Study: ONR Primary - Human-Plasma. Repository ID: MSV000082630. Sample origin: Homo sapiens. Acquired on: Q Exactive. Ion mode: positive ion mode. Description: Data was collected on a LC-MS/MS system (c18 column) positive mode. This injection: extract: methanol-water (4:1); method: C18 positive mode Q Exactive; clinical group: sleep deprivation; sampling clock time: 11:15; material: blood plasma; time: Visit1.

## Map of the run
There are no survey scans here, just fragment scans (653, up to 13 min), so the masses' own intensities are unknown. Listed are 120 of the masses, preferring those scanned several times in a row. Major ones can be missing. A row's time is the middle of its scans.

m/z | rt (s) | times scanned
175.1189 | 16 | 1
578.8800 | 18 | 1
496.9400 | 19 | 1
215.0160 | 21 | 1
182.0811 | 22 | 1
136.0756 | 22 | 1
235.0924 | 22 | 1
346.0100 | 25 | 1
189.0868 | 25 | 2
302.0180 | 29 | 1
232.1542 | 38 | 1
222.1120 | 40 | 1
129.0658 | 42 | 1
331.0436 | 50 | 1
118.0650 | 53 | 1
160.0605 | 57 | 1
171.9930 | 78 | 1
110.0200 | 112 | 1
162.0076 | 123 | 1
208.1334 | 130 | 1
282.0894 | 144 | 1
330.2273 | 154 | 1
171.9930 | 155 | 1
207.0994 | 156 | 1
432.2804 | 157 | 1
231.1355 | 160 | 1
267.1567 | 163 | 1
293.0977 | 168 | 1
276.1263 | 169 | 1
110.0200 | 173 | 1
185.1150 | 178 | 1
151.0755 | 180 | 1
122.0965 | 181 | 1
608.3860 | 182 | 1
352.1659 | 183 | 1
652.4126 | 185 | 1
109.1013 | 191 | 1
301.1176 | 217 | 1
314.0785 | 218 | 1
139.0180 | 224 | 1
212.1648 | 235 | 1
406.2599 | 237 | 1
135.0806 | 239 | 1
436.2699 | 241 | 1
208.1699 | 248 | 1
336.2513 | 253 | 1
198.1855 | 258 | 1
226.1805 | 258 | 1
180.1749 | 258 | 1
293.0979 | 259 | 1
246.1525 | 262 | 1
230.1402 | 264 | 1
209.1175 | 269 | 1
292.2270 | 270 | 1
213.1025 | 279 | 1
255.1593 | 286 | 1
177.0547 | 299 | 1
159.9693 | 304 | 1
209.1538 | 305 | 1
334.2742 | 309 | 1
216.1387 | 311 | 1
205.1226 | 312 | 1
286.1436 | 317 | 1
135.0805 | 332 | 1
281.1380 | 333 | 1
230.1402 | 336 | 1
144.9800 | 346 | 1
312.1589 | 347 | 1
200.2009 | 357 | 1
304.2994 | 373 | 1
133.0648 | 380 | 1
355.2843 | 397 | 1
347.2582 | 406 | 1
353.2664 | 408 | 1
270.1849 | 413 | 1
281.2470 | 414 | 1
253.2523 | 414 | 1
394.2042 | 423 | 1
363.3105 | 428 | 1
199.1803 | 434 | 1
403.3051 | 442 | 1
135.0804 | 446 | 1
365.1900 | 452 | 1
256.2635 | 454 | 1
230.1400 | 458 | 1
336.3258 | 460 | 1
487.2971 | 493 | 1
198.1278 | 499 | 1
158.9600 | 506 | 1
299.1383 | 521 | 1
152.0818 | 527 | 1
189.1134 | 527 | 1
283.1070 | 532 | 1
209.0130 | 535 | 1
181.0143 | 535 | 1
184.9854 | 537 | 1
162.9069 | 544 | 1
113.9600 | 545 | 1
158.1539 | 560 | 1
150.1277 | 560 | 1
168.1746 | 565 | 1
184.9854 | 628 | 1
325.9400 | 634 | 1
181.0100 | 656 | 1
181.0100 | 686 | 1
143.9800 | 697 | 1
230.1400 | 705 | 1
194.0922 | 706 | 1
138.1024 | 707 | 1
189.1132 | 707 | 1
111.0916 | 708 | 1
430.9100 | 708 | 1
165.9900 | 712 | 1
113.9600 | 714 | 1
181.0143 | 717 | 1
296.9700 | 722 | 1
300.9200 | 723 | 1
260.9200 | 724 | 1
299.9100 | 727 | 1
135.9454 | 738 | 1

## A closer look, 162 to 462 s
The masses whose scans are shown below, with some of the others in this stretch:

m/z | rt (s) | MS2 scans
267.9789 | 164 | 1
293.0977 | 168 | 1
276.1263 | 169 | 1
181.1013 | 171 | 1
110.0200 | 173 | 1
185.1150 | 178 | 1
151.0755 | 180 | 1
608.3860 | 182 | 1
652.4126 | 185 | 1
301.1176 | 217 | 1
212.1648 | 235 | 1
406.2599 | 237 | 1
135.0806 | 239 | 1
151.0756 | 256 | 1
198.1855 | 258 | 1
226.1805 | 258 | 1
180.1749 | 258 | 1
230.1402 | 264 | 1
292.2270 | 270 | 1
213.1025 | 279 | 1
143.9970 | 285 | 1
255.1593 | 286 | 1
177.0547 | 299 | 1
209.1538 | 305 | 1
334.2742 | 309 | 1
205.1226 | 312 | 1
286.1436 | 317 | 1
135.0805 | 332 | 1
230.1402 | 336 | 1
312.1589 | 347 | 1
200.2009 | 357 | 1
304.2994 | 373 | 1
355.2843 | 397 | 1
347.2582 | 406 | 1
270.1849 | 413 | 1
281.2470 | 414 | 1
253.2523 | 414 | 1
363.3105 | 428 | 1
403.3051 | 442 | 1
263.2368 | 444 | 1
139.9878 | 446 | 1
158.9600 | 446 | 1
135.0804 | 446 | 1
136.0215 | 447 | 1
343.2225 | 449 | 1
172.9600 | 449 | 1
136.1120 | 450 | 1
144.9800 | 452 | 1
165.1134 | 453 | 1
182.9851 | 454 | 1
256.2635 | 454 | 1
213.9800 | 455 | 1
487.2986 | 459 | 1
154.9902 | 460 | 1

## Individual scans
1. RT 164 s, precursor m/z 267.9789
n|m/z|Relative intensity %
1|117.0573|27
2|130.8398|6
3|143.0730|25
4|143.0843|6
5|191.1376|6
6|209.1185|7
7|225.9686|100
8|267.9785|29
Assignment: Best ion formula, uncertain: C11H9BrNO2+. The selected precursor is its M+2 isotope peak.

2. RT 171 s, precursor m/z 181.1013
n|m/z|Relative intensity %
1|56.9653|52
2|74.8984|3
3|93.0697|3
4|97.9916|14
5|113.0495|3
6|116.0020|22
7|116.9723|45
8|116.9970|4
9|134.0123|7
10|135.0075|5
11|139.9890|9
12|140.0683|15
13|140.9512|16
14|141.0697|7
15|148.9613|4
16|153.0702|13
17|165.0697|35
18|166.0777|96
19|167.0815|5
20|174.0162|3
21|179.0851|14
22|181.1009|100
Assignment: Composition C14H13+; not identified further.

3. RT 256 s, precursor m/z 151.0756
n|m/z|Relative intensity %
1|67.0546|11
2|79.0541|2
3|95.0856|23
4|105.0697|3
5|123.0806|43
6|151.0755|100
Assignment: Likely formula C9H10O2 ([M+H]+, ion C9H11O2+).
Possible structures for C9H10O2 [M+H]+ (probability):
- 2-Ethyl-4-(2-furanyl)-2-propenal, CCC(C=O)=Cc1ccco1 (12%)
- 2-methyl-3-(3-methylfuran-2-yl)prop-2-enal, CC(C=O)=Cc1occc1C (6%)
- not listed (82%)
Peak assignments:
- 151.0755 = C9H11O2+ precursor
- 123.0806 = C8H11O+
- 105.0697 = C8H9+
- 95.0856 = C7H11+
- 79.0541 = C6H7+
- 67.0546 = C5H7+

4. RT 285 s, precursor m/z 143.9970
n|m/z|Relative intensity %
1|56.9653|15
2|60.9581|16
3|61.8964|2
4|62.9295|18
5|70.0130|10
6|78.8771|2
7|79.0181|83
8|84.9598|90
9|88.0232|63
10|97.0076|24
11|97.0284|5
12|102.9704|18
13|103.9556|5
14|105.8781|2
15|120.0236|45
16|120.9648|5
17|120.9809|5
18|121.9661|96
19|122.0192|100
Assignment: Fragments with one fitting formula: 97.0284 C5H5O2+, 79.0181 C5H3O+.

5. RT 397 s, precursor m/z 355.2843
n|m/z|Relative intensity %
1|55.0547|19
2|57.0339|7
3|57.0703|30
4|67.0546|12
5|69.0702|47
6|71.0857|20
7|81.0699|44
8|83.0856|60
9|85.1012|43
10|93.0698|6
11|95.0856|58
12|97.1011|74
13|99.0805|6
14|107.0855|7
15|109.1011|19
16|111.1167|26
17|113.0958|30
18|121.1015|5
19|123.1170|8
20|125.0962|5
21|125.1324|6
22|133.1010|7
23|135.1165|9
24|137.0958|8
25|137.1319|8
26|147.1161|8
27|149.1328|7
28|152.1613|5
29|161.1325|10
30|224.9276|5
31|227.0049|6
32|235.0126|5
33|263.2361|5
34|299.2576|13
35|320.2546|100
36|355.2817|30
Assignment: Composition C21H39O4+; not identified further.
Peak assignments:
- 355.2817 = C21H39O4+ precursor
- 299.2576 = C18H35O3+
- 263.2361 = C18H31O+
- 161.1325 = C12H17+
- 149.1328 = C11H17+
- 147.1161 = C11H15+
- 137.1319 = C10H17+
- 137.0958 = C9H13O+
- 135.1165 = C10H15+
- 133.1010 = C10H13+
- 125.1324 = C9H17+
- 125.0962 = C8H13O+
- 123.1170 = C9H15+
- 121.1015 = C9H13+
- 113.0958 = C7H13O+
- 111.1167 = C8H15+
- 109.1011 = C8H13+
- 107.0855 = C8H11+
- 99.0805 = C6H11O+
- 97.1011 = C7H13+
- 95.0856 = C7H11+
- 93.0698 = C7H9+
- 85.1012 = C6H13+
- 83.0856 = C6H11+
- 81.0699 = C6H9+
- 71.0857 = C5H11+
- 69.0702 = C5H9+
- 67.0546 = C5H7+
- 57.0703 = C4H9+
- 57.0339 = C3H5O+
- 55.0547 = C4H7+

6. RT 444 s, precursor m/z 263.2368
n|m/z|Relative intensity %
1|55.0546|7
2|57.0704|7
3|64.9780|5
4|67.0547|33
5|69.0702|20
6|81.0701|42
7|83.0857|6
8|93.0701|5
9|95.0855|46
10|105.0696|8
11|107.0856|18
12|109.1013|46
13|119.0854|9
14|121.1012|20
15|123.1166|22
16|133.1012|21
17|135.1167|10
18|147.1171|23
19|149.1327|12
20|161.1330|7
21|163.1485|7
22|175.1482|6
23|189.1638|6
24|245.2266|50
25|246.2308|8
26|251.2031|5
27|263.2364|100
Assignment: Composition C18H31O+; not identified further.
Peak assignments:
- 263.2364 = C18H31O+ precursor
- 245.2266 = C18H29+
- 189.1638 = C14H21+
- 175.1482 = C13H19+
- 163.1485 = C12H19+
- 161.1330 = C12H17+
- 149.1327 = C11H17+
- 147.1171 = C11H15+
- 135.1167 = C10H15+
- 133.1012 = C10H13+
- 123.1166 = C9H15+
- 121.1012 = C9H13+
- 119.0854 = C9H11+
- 109.1013 = C8H13+
- 107.0856 = C8H11+
- 105.0696 = C8H9+
- 95.0855 = C7H11+
- 93.0701 = C7H9+
- 83.0857 = C6H11+
- 81.0701 = C6H9+
- 69.0702 = C5H9+
- 67.0547 = C5H7+
- 57.0704 = C4H9+
- 55.0546 = C4H7+

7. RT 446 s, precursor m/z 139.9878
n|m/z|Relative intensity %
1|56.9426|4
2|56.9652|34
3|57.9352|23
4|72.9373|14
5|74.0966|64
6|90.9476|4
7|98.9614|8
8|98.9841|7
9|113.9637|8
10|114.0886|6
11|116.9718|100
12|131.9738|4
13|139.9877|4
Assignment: Reads as inorganic or metal-containing ion.

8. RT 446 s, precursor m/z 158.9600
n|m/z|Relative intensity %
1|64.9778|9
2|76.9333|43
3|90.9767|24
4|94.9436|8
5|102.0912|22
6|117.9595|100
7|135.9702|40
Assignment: Reads as inorganic or metal-containing ion.

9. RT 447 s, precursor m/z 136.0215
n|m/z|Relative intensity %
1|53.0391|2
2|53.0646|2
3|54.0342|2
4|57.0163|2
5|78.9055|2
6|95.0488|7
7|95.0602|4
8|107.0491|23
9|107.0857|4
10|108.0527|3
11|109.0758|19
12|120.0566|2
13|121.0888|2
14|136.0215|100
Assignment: Reads as inorganic or metal-containing ion. This scan alone may not settle the call.

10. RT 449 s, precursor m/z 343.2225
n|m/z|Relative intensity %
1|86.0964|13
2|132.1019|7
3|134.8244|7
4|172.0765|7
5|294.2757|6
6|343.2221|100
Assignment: Likely formula C17H30N2O5 ([M+H]+, ion C17H31N2O5+). Class: Carboxylic acids and derivatives.
Possible structures for C17H30N2O5 [M+H]+ (probability):
- Aloxistatin, CCOC(=O)C1OC1C(=O)NC(CC(C)C)C(=O)NCCC(C)C (12%)
- not listed (88%)
Peak assignments:
- 343.2221 = C17H31N2O5+ precursor
- 172.0765 = C11H10NO+
- 132.1019 = C6H14NO2+
- 86.0964 = C5H12N+

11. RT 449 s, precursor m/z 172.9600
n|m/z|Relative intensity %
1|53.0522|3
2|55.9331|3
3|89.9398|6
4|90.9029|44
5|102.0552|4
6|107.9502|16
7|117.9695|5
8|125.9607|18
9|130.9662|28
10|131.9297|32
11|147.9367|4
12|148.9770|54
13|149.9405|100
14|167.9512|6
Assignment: Reads as inorganic or metal-containing ion.

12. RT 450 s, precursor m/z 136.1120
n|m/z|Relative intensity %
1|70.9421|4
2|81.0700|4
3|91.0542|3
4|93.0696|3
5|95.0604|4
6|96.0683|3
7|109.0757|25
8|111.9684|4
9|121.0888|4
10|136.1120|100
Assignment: Composition C9H14N+; not identified further.

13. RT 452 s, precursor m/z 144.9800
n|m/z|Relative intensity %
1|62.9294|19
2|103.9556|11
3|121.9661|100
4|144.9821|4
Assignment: Reads as inorganic or metal-containing ion. This scan alone may not settle the call.

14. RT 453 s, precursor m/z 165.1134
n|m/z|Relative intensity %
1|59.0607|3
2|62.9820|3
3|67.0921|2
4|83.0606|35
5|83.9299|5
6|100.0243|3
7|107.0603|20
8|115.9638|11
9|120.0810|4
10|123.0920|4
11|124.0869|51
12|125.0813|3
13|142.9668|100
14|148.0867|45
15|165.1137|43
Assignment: Best ion formula, uncertain: C8H13N4+.
Peak assignments:
- 165.1137 = C8H13N4+ precursor
- 148.0867 = C8H10N3+
- 124.0869 = C6H10N3+
- 107.0603 = C6H7N2+
- 83.0606 = C4H7N2+

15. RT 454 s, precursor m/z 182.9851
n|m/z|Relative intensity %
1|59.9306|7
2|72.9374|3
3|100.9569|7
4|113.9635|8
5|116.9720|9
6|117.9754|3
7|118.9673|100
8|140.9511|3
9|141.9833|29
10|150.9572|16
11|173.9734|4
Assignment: Reads as inorganic or metal-containing ion.

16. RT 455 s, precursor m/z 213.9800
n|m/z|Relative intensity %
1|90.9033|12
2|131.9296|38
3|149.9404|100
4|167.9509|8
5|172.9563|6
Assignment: Reads as inorganic or metal-containing ion.

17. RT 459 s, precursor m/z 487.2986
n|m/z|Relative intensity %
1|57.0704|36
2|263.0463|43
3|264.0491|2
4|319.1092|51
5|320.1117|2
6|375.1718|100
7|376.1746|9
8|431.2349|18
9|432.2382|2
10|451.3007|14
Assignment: Tentatively CC(C)(C)c1cc2c(c(C(C)(C)C)c1)OP(=O)(O)Oc1c(cc(C(C)(C)C)cc1C(C)(C)C)C2 (C29H43O4P, [M+H]+). Class: Organic phosphoric acids and derivatives.
Possible structures for C29H43O4P [M+H]+ (probability):
- CC(C)(C)c1cc2c(c(C(C)(C)C)c1)OP(=O)(O)Oc1c(cc(C(C)(C)C)cc1C(C)(C)C)C2 (52%)
- CC(C)(C)c1ccc2c(C(C)(C)C)c1Cc1c(C(C)(C)C)ccc(c1C(C)(C)C)OP(=O)(O)O2 (4%)
- COP1(=O)Oc2c(cc(C(C)(C)C)cc2C(C)(C)C)-c2cc(C(C)(C)C)cc(C(C)(C)C)c2O1 (4%)
- CC(C)(C)c1cc2c(c(C(C)(C)C)c1)Cc1c(cc(C(C)(C)C)cc1C(C)(C)C)OP(=O)(O)O2 (4%)
- not listed (36%)
Peak assignments:
- 431.2349 = C25H36O4P+
- 375.1718 = C21H28O4P+
- 319.1092 = C17H20O4P+
- 263.0463 = C13H12O4P+
- 57.0704 = C4H9+

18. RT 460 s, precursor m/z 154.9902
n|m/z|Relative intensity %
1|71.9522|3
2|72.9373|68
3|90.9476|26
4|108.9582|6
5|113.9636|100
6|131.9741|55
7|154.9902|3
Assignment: Reads as inorganic or metal-containing ion.

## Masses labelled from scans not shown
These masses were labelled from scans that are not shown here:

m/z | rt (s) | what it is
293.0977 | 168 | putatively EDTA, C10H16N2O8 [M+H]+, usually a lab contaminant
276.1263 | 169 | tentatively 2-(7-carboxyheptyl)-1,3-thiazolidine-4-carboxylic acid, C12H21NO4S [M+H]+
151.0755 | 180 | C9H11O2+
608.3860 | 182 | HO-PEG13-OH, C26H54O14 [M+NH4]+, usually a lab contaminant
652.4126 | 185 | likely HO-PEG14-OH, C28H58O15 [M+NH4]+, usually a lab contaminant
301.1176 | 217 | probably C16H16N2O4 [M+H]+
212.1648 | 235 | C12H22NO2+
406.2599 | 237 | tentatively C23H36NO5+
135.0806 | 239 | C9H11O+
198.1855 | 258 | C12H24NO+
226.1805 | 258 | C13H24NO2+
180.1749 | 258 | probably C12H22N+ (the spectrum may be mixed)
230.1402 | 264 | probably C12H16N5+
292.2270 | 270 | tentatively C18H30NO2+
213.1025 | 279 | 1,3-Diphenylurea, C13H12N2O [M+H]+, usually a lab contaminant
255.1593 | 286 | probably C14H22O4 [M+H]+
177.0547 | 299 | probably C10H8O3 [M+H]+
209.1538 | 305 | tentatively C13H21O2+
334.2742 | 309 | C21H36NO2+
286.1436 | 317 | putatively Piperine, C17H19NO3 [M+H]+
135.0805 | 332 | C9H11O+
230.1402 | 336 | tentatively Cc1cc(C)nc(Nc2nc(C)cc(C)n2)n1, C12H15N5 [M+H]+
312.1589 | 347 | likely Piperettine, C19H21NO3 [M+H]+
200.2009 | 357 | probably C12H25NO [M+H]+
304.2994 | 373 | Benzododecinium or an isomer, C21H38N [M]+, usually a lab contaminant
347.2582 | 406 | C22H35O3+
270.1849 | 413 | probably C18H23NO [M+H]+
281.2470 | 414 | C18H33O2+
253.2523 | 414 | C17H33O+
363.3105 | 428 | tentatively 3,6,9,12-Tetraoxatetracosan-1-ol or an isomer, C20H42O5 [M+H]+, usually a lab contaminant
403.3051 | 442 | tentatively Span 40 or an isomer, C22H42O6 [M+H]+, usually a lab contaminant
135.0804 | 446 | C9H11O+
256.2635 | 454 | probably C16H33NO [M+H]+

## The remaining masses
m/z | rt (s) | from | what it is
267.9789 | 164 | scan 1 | perhaps an isotope peak of C11H9BrNO2+
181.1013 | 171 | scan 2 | probably C14H13+
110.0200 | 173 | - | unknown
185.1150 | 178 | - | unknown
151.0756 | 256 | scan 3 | probably C9H10O2 [M+H]+
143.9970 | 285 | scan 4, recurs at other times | unknown (perhaps background, or a peak's tail)
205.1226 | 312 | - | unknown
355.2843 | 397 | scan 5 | C21H39O4+
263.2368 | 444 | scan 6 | C18H31O+
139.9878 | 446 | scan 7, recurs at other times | probably an inorganic or metal-containing ion (perhaps background, or a peak's tail)
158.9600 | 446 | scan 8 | probably an inorganic or metal-containing ion
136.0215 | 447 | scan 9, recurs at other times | probably an inorganic or metal-containing ion (perhaps background, or a peak's tail)
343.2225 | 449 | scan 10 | probably C17H30N2O5 [M+H]+
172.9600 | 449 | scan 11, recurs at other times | probably an inorganic or metal-containing ion (perhaps background, or a peak's tail)
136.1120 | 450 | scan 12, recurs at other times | probably C9H14N+ (perhaps background, or a peak's tail)
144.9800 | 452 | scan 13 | probably an inorganic or metal-containing ion
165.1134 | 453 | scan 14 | tentatively C8H13N4+
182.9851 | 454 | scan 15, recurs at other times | probably an inorganic or metal-containing ion (perhaps background, or a peak's tail)
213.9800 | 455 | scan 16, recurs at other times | probably an inorganic or metal-containing ion (perhaps background, or a peak's tail)
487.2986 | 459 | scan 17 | tentatively CC(C)(C)c1cc2c(c(C(C)(C)C)c1)OP(=O)(O)Oc1c(cc(C(C)(C)C)cc1C(C)(C)C)C2, C29H43O4P [M+H]+, usually a lab contaminant
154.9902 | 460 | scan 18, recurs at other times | probably an inorganic or metal-containing ion (perhaps background, or a peak's tail)